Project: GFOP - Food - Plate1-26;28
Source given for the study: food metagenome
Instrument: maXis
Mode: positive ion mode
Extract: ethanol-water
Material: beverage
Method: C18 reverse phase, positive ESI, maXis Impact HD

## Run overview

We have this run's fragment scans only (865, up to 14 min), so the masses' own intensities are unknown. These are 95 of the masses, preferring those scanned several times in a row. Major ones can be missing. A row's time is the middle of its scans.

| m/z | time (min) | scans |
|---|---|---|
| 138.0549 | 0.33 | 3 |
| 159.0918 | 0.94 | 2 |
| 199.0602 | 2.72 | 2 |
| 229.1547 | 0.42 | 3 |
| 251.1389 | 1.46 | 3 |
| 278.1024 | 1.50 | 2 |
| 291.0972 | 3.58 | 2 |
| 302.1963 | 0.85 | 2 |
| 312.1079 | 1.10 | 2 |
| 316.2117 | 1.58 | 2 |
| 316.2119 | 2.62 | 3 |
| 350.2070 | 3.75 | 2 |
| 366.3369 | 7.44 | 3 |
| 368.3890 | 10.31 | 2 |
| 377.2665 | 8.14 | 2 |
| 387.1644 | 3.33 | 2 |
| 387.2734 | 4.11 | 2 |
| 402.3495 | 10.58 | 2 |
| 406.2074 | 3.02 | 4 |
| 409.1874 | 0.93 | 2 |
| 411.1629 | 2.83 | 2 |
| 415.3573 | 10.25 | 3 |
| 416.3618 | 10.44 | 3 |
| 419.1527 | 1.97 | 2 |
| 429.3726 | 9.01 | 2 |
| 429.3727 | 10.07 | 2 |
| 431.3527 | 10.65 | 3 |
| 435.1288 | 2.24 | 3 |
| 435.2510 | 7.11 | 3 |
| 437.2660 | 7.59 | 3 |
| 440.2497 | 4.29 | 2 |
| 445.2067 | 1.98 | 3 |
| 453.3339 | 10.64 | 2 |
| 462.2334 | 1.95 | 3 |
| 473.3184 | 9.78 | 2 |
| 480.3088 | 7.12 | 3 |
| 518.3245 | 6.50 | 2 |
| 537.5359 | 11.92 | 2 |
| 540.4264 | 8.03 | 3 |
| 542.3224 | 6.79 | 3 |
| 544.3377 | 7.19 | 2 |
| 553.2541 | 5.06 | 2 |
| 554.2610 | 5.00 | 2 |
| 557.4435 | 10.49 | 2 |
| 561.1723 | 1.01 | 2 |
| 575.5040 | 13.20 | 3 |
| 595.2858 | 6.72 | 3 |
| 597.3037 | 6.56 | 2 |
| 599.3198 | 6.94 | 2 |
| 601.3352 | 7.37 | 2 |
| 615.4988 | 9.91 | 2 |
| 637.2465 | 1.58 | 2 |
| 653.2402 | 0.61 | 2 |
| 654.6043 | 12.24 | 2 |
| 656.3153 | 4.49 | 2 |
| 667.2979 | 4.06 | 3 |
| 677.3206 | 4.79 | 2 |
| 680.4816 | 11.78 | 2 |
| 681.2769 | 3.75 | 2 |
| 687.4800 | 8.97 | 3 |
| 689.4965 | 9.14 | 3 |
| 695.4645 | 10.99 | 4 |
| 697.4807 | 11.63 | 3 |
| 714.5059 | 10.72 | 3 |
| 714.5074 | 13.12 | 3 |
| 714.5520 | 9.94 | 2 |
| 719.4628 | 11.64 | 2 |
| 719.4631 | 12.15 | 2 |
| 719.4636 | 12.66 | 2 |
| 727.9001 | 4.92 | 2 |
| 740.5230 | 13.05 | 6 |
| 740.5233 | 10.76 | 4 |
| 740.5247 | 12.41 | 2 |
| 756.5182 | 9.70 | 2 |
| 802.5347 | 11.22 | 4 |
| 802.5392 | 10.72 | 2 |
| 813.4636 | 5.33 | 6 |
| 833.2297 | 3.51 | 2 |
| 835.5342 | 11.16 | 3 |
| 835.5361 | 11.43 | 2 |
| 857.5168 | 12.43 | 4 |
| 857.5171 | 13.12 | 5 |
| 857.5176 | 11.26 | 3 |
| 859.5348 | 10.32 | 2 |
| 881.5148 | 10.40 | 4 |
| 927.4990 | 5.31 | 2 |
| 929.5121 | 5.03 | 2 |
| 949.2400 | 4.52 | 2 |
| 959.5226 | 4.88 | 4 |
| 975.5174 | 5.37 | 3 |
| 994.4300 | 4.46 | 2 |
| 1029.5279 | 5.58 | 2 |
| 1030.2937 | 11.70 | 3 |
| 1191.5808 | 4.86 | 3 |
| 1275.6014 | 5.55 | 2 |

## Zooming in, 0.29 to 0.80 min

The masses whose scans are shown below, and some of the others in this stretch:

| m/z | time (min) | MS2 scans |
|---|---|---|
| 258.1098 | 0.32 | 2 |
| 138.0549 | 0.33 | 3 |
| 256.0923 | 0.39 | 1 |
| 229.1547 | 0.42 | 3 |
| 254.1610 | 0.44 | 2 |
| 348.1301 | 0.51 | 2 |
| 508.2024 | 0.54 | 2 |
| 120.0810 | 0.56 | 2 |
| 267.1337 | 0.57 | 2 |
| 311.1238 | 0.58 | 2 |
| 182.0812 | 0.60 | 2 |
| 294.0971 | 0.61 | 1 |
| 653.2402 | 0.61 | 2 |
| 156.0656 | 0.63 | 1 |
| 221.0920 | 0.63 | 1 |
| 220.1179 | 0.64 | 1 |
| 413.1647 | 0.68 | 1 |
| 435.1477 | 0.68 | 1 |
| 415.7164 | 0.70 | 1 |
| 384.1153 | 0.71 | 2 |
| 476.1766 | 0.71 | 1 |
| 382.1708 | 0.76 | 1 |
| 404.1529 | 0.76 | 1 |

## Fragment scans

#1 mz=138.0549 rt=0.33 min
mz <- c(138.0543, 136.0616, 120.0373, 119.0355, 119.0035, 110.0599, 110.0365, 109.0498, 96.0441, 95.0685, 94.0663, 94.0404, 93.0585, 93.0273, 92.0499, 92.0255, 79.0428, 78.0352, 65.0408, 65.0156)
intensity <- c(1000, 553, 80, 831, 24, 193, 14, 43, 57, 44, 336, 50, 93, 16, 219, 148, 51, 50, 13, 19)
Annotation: Ion formula C7H8NO2+; adduct and structure open.

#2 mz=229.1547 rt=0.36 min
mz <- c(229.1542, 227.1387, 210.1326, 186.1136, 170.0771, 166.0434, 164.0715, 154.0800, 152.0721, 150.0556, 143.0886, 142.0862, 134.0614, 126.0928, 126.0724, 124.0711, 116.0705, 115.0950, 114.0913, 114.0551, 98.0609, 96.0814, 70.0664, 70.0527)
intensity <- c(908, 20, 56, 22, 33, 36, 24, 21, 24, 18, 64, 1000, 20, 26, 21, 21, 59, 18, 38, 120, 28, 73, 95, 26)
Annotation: Ion formula C11H21N2O3+; adduct and structure open. This scan alone may not settle the call.
Fragment ions:
m/z 229.1542 C11H21N2O3+ (precursor)
m/z 142.0862 C7H12NO2+
m/z 116.0705 C5H10NO2+
m/z 114.0551 C5H8NO2+
m/z 96.0814 C6H10N+

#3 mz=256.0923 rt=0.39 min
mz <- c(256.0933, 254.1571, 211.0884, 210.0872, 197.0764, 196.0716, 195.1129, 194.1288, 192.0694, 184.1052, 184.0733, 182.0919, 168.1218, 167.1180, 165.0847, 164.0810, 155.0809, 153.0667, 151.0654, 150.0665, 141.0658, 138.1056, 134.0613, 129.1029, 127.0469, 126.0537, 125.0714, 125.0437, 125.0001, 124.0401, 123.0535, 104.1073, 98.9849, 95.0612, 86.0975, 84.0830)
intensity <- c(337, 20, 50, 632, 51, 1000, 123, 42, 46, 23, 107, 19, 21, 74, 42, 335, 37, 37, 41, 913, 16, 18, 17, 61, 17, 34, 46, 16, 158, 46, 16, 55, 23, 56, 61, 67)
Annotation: C10H14N3O5+; most likely C10H13N3O5 as [M+H]+. No structure assigned.
Fragment ions:
m/z 256.0933 C10H14N3O5+ (precursor)
m/z 210.0872 C9H12N3O3+
m/z 196.0716 C8H10N3O3+
m/z 164.0810 C8H10N3O+
m/z 150.0665 C7H8N3O+
m/z 125.0714 C6H9N2O+
m/z 124.0401 C6H6NO2+
m/z 95.0612 C5H7N2+

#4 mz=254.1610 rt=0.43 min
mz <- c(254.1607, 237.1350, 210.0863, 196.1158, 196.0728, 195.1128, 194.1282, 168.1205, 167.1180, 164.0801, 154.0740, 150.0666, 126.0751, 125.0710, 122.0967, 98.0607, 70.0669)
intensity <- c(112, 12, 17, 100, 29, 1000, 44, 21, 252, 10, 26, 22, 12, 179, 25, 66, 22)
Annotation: Tentatively Verpacamide A, NC(N)=NCCCC1NC(=O)C2CCCN2C1=O or a related isomer (C11H19N5O2, [M+H]+).
Fragment ions:
m/z 254.1607 C11H20N5O2+ (precursor)
m/z 195.1128 C10H15N2O2+
m/z 194.1282 C10H16N3O+
m/z 167.1180 C9H15N2O+
m/z 125.0710 C6H9N2O+
m/z 98.0607 C5H8NO+

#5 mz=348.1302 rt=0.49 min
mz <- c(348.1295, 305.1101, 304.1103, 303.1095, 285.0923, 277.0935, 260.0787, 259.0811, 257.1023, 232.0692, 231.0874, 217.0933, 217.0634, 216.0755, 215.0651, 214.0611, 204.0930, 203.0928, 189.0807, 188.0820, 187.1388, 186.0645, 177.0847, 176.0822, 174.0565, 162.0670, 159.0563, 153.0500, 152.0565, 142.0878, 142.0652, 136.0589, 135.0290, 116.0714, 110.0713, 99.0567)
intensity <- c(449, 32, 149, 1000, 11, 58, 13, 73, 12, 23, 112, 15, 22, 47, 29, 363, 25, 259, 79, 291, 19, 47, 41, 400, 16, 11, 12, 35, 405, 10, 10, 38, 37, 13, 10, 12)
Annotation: Ion formula probably C15H18N5O5+.
Fragment ions:
m/z 348.1295 C15H18N5O5+ (precursor)
m/z 303.1095 C14H15N4O4+
m/z 277.0935 C12H13N4O4+
m/z 231.0874 C11H11N4O2+
m/z 214.0611 C11H8N3O2+
m/z 203.0928 C10H11N4O+
m/z 188.0820 C10H10N3O+
m/z 176.0822 C9H10N3O+
m/z 152.0565 C5H6N5O+

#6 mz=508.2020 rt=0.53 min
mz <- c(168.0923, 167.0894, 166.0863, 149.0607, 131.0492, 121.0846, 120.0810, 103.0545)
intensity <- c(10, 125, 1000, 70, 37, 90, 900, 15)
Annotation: Ion formula probably C21H34NO13+. This ion alone may not settle the call.
Fragment ions:
m/z 166.0863 C9H12NO2+
m/z 149.0607 C9H9O2+
m/z 120.0810 C8H10N+

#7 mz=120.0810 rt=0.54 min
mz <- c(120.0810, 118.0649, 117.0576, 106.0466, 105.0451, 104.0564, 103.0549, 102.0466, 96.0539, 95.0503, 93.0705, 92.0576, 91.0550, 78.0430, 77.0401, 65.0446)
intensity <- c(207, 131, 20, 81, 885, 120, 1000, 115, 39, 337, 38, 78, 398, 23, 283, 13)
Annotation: Ion formula C8H10N+; adduct and structure open.

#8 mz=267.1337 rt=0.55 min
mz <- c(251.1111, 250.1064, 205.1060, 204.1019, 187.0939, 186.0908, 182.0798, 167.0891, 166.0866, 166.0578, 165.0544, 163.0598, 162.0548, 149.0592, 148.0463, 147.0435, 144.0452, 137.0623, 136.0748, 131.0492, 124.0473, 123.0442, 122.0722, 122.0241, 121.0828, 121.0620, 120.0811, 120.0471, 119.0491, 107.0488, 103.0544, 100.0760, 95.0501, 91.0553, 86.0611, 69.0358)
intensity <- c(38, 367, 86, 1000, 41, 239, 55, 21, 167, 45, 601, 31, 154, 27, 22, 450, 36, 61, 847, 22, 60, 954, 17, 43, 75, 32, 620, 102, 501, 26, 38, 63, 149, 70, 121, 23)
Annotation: Tentatively 2-(4-aminobutanoylamino)-3-(4-hydroxyphenyl)propanoic acid, NCCCC(=O)NC(Cc1ccc(O)cc1)C(=O)O (C13H18N2O4, [M+H]+).
Fragment ions:
m/z 204.1019 C12H14NO2+
m/z 186.0908 C12H12NO+
m/z 166.0866 C9H12NO2+
m/z 165.0544 C9H9O3+
m/z 162.0548 C9H8NO2+
m/z 147.0435 C9H7O2+
m/z 136.0748 C8H10NO+
m/z 123.0442 C7H7O2+
m/z 122.0241 C6H4NO2+
m/z 120.0811 C8H10N+
m/z 119.0491 C8H7O+
m/z 100.0760 C5H10NO+
m/z 95.0501 C6H7O+
Candidates, with the chance of each:
0.52 2-(4-aminobutanoylamino)-3-(4-hydroxyphenyl)propanoic acid, NCCCC(=O)NC(Cc1ccc(O)cc1)C(=O)O as [M+H]+
0.05 2-(but-2-enoylamino)-3-(4-hydroxyphenyl)propanoic acid, CC=CC(=O)NC(Cc1ccc(O)cc1)C(=O)O as [M+NH4]+
0.05 O=C(NC(Cc1ccc(O)cc1)C(=O)O)C1CC1 as [M+NH4]+
0.38 none of these

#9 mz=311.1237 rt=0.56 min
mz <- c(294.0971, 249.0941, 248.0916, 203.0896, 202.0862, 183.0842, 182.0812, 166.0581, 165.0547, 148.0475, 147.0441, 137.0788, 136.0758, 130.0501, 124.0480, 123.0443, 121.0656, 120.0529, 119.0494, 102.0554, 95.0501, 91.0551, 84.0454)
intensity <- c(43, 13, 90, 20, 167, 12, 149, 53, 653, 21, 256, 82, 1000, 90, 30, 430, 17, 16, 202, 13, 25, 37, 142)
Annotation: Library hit: Glutamyltyrosine; C14H18N2O6; [M+H]+; NC(CCC(=O)NC(Cc1ccc(O)cc1)C(=O)O)C(=O)O.
Fragment ions:
m/z 294.0971 C14H16NO6+
m/z 248.0916 C13H14NO4+
m/z 202.0862 C12H12NO2+
m/z 182.0812 C9H12NO3+ (*NC(Cc1ccc(O)cc1)C(=O)O)
m/z 165.0547 C9H9O3+ (*C(Cc1ccc(O)cc1)C(=O)O)
m/z 147.0441 C9H7O2+
m/z 136.0758 C8H10NO+ tyrosine immonium
m/z 130.0501 C5H8NO3+ (*C(=O)CCC(N)C(=O)O)
m/z 123.0443 C7H7O2+
m/z 119.0494 C8H7O+
m/z 95.0501 C6H7O+ (*c1ccc(O)cc1)
m/z 91.0551 C7H7+ benzyl/tropylium

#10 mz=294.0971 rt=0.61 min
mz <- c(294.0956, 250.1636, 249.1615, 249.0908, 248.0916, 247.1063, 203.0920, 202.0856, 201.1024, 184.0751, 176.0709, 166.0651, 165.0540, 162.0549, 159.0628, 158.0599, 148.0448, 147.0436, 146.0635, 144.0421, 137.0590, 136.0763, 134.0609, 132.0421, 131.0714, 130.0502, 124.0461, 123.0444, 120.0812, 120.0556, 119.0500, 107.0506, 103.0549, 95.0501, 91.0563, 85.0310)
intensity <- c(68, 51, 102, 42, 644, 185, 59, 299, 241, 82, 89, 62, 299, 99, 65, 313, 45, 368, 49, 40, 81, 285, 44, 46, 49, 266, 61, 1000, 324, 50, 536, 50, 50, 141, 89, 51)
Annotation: Comes out with scan 9, and the two masses fit one molecule, C14H18N2O6, as [M+H]+ there and [M+H-NH3]+ here. So this ion is probably C14H16NO6+.
Fragment ions:
m/z 294.0956 C14H16NO6+ (precursor)
m/z 248.0916 C13H14NO4+
m/z 202.0856 C12H12NO2+
m/z 184.0751 C12H10NO+
m/z 176.0709 C10H10NO2+
m/z 166.0651 C12H8N+
m/z 165.0540 C9H9O3+
m/z 162.0549 C9H8NO2+
m/z 158.0599 C10H8NO+
m/z 147.0436 C9H7O2+
m/z 137.0590 C8H9O2+
m/z 136.0763 C8H10NO+
m/z 134.0609 C8H8NO+
m/z 130.0502 C5H8NO3+
m/z 123.0444 C7H7O2+
m/z 120.0812 C8H10N+
m/z 119.0500 C8H7O+
m/z 103.0549 C8H7+
m/z 95.0501 C6H7O+
Candidates for C14H15NO6 [M+H]+, with the chance of each:
0.22 O=C(O)C1CC(=O)N(C(Cc2ccc(O)cc2)C(=O)O)C1
0.15 O=C(O)C1CCC(=O)N1C(Cc1ccc(O)cc1)C(=O)O (in silico)
0.63 none of these

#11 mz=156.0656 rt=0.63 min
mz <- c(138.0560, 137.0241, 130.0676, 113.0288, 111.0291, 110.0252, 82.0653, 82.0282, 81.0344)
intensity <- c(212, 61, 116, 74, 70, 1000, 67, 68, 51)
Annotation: Mass differences fit H2O to 138.0560. By mass alone: 82.0653 C5H8N+, 82.0282 C4H4NO+. Formula: undetermined. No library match.

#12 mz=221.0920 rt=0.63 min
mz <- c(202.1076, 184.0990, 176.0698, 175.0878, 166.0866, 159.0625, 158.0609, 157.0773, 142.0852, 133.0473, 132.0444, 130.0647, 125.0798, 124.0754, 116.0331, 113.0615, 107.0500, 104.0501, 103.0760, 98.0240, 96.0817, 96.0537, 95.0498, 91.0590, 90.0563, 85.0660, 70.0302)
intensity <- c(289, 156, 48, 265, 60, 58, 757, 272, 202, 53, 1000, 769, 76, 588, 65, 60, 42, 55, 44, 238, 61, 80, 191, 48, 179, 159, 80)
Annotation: Ion formula C11H13N2O3+; adduct and structure open.
Fragment ions:
m/z 176.0698 C10H10NO2+
m/z 166.0866 C9H12NO2+
m/z 158.0609 C10H8NO+
m/z 132.0444 C8H6NO+
m/z 130.0647 C9H8N+
m/z 124.0754 C7H10NO+
m/z 107.0500 C7H7O+
m/z 104.0501 C7H6N+
m/z 98.0240 C4H4NO2+
m/z 96.0817 C6H10N+
m/z 95.0498 C6H7O+
Candidates for C11H12N2O3 [M+H]+, with the chance of each:
0.18 2-hydroxy-tryptophan, NC(Cc1c(O)[nH]c2ccccc12)C(=O)O
0.13 Oxindolylalanine, NC(CC1C(=O)Nc2ccccc21)C(=O)O
0.69 none of these

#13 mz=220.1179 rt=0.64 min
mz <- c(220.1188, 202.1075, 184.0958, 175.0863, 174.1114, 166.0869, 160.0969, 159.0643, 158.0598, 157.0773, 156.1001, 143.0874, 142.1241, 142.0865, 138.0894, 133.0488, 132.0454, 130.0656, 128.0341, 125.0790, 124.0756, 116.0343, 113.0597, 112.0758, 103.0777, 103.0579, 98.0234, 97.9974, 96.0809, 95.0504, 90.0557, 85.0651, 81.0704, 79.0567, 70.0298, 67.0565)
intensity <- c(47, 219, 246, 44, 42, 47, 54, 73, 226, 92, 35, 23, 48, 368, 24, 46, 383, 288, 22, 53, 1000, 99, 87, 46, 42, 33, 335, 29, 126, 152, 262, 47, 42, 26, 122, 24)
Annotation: Likely pantothenic acid, CC(C)(CO)C(O)C(=O)NCCC(=O)O (C9H17NO5, [M+H]+).
Fragment ions:
m/z 220.1188 C9H18NO5+ (precursor)
m/z 202.1075 C9H16NO4+
m/z 166.0869 C9H12NO2+
m/z 160.0969 C7H14NO3+ (*CNC(=O)C(O)C(C)(C)CO)
m/z 142.0865 C7H12NO2+
m/z 132.0454 C8H6NO+
m/z 130.0656 C9H8N+
m/z 124.0756 C7H10NO+
m/z 116.0343 C4H6NO3+ (*C(=O)NCCC(=O)O)
m/z 113.0597 C6H9O2+
m/z 112.0758 C6H10NO+
m/z 98.0234 C4H4NO2+
m/z 96.0809 C6H10N+
m/z 90.0557 C3H8NO2+
m/z 85.0651 C5H9O+
m/z 81.0704 C6H9+
Candidates for C9H17NO5 [M+H]+, with the chance of each:
0.81 pantothenic acid, CC(C)(CO)C(O)C(=O)NCCC(=O)O
0.03 3-[(3,5-dihydroxy-3-methylpentanoyl)amino]propanoic acid, CC(O)(CCO)CC(=O)NCCC(=O)O
0.16 none of these

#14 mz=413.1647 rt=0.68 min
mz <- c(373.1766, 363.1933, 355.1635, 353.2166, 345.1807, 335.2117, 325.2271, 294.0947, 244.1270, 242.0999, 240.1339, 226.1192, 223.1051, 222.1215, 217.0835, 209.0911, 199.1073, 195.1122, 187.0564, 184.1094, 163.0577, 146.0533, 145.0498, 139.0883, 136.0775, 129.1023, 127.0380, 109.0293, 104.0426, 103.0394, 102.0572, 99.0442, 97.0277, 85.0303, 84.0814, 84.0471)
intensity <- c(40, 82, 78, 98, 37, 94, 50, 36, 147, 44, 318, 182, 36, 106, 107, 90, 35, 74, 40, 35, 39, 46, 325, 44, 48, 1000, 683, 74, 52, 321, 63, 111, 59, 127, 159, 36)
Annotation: C17H25N4O8+; most likely C17H24N4O8 as [M+H]+. No structure assigned. This scan alone may not settle the call.
Fragment ions:
m/z 240.1339 C11H18N3O3+
m/z 226.1192 C10H16N3O3+
m/z 195.1122 C10H15N2O2+
m/z 187.0564 C3H11N2O7+
m/z 145.0498 C6H9O4+
m/z 129.1023 C6H13N2O+
m/z 127.0380 C4H5N3O2+•
m/z 109.0293 C6H5O2+
m/z 103.0394 C4H7O3+
m/z 99.0442 C5H7O2+
m/z 97.0277 C5H5O2+
m/z 84.0814 C5H10N+

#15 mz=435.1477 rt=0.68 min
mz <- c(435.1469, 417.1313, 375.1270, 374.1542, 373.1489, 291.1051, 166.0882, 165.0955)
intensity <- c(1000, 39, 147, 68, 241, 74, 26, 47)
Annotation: Comes out with scan 14, and the two masses fit one molecule, C17H24N4O8, as [M+H]+ there and [M+Na]+ here. Without that clue: C16H28NaO12+; most likely C16H28O12 as [M+Na]+. No structure assigned.

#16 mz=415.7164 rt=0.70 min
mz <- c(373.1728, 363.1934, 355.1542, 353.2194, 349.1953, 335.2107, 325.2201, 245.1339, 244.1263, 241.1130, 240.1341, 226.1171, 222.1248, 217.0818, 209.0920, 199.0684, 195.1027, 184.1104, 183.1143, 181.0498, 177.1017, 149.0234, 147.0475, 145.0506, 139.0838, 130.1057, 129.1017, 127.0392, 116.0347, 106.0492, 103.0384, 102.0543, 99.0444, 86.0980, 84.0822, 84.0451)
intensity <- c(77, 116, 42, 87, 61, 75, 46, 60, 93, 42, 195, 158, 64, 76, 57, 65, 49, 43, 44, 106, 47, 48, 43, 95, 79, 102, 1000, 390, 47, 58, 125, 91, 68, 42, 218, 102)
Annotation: By mass alone: 127.0392 C6H7O3+, 106.0492 C3H8NO3+, 103.0384 C4H7O3+, 99.0444 C5H7O2+, 84.0451 C4H6NO+. Formula: undetermined. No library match.

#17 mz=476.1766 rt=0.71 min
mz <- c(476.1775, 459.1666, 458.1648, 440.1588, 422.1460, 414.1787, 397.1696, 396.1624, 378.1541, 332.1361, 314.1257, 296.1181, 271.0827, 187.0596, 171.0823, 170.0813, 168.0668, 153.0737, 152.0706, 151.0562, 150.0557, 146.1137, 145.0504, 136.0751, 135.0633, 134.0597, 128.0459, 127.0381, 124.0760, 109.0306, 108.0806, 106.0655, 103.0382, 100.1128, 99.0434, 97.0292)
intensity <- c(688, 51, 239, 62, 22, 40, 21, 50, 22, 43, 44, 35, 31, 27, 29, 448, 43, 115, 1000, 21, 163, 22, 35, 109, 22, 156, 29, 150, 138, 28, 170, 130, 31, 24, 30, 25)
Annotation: Tentatively Cc1ncc(COC2OC(COC(=O)CC(C)(O)CC(=O)O)C(O)C(O)C2O)c(CO)c1O or a related isomer (C20H29NO12, [M+H]+).
Fragment ions:
m/z 476.1775 C20H30NO12+ (precursor)
m/z 458.1648 C20H28NO11+
m/z 170.0813 C8H12NO3+
m/z 152.0706 C8H10NO2+
m/z 150.0557 C8H8NO2+
m/z 136.0751 C8H10NO+
m/z 134.0597 C8H8NO+
m/z 127.0381 C6H7O3+
m/z 124.0760 C7H10NO+
m/z 108.0806 C7H10N+
m/z 106.0655 C7H8N+
Candidates for C20H29NO12 [M+H]+, with the chance of each:
0.23 Cc1ncc(COC2OC(COC(=O)CC(C)(O)CC(=O)O)C(O)C(O)C2O)c(CO)c1O
0.77 none of these

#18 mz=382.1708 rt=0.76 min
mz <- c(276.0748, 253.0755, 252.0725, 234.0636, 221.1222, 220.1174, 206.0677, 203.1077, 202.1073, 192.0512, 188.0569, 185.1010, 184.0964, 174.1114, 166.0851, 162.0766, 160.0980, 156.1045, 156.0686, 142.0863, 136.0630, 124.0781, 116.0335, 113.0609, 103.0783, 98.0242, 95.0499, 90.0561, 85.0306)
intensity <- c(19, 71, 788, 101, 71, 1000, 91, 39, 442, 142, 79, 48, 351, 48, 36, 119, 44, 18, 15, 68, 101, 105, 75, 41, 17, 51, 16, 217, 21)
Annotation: Tentatively CC(C)(COC1OC(CO)C(O)C(O)C1O)C(O)C(=O)NCCC(=O)O or a related isomer (C15H27NO10, [M+H]+). Likely class: Fatty Acyls.
Fragment ions:
m/z 252.0725 C8H14NO8+
m/z 220.1174 C9H18NO5+
m/z 202.1073 C9H16NO4+
m/z 192.0512 C6H10NO6+
m/z 184.0964 C9H14NO3+
m/z 162.0766 C6H12NO4+
m/z 142.0863 C7H12NO2+
m/z 116.0335 C4H6NO3+
m/z 98.0242 C4H4NO2+
Candidates for C15H27NO10 [M+H]+, with the chance of each:
0.23 CC(C)(COC1OC(CO)C(O)C(O)C1O)C(O)C(=O)NCCC(=O)O
0.77 none of these

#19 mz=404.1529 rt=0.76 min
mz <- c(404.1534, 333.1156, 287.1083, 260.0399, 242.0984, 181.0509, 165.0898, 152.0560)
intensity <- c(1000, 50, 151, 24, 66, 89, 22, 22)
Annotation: Comes out with scan 18, and the two masses fit one molecule, C15H27NO10, as [M+H]+ there and [M+Na]+ here. That would make the ion C15H27NNaO10+.

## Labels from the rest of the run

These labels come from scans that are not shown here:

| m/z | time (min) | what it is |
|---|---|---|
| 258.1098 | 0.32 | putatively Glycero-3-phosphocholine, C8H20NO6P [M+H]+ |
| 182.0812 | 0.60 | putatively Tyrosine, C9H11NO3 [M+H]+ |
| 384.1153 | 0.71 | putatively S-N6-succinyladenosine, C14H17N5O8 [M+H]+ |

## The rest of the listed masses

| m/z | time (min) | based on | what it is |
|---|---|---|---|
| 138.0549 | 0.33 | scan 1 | probably C7H8NO2+ |
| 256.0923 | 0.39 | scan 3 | probably C10H13N3O5 [M+H]+ |
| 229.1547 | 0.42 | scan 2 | probably C11H21N2O3+ |
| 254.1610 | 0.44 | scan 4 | tentatively Verpacamide A or an isomer, C11H19N5O2 [M+H]+ |
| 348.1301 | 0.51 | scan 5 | tentatively C15H18N5O5+ |
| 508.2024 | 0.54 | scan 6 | tentatively C21H34NO13+ |
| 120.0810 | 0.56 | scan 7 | probably C8H10N+ |
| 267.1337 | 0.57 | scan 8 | tentatively 2-(4-aminobutanoylamino)-3-(4-hydroxyphenyl)propanoic acid, C13H18N2O4 [M+H]+ |
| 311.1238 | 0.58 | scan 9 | putatively Glutamyltyrosine, C14H18N2O6 [M+H]+ |
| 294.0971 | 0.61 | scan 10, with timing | probably [M+H-NH3]+ of the molecule that gives 311.1238 (putatively Glutamyltyrosine) |
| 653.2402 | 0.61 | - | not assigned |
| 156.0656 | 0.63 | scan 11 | not assigned |
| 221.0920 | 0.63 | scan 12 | C11H13N2O3+ |
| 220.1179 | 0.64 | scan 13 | likely pantothenic acid, C9H17NO5 [M+H]+ |
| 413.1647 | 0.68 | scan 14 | probably C17H24N4O8 [M+H]+ |
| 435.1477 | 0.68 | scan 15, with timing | probably C16H28O12 [M+Na]+, though it may just be [M+Na]+ of the molecule that gives 413.1647 (C17H24N4O8) |
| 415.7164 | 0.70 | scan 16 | not assigned |
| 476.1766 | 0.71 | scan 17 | tentatively Cc1ncc(COC2OC(COC(=O)CC(C)(O)CC(=O)O)C(O)C(O)C2O)c(CO)c1O or an isomer, C20H29NO12 [M+H]+ |
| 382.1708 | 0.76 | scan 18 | tentatively CC(C)(COC1OC(CO)C(O)C(O)C1O)C(O)C(=O)NCCC(=O)O or an isomer, C15H27NO10 [M+H]+ |
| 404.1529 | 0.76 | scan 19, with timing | probably [M+Na]+ of the molecule that gives 382.1708 (C15H27NO10) |

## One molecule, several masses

- At 0.58 min, 2 masses probably come from one molecule, putatively Glutamyltyrosine (C14H18N2O6): 311.1238 [M+H]+ and 294.0971 [M+H-NH3]+.
- At 0.76 min, 2 masses probably come from one molecule, tentatively CC(C)(COC1OC(CO)C(O)C(O)C1O)C(O)C(=O)NCCC(=O)O or an isomer (C15H27NO10): 382.1708 [M+H]+ and 404.1529 [M+Na]+.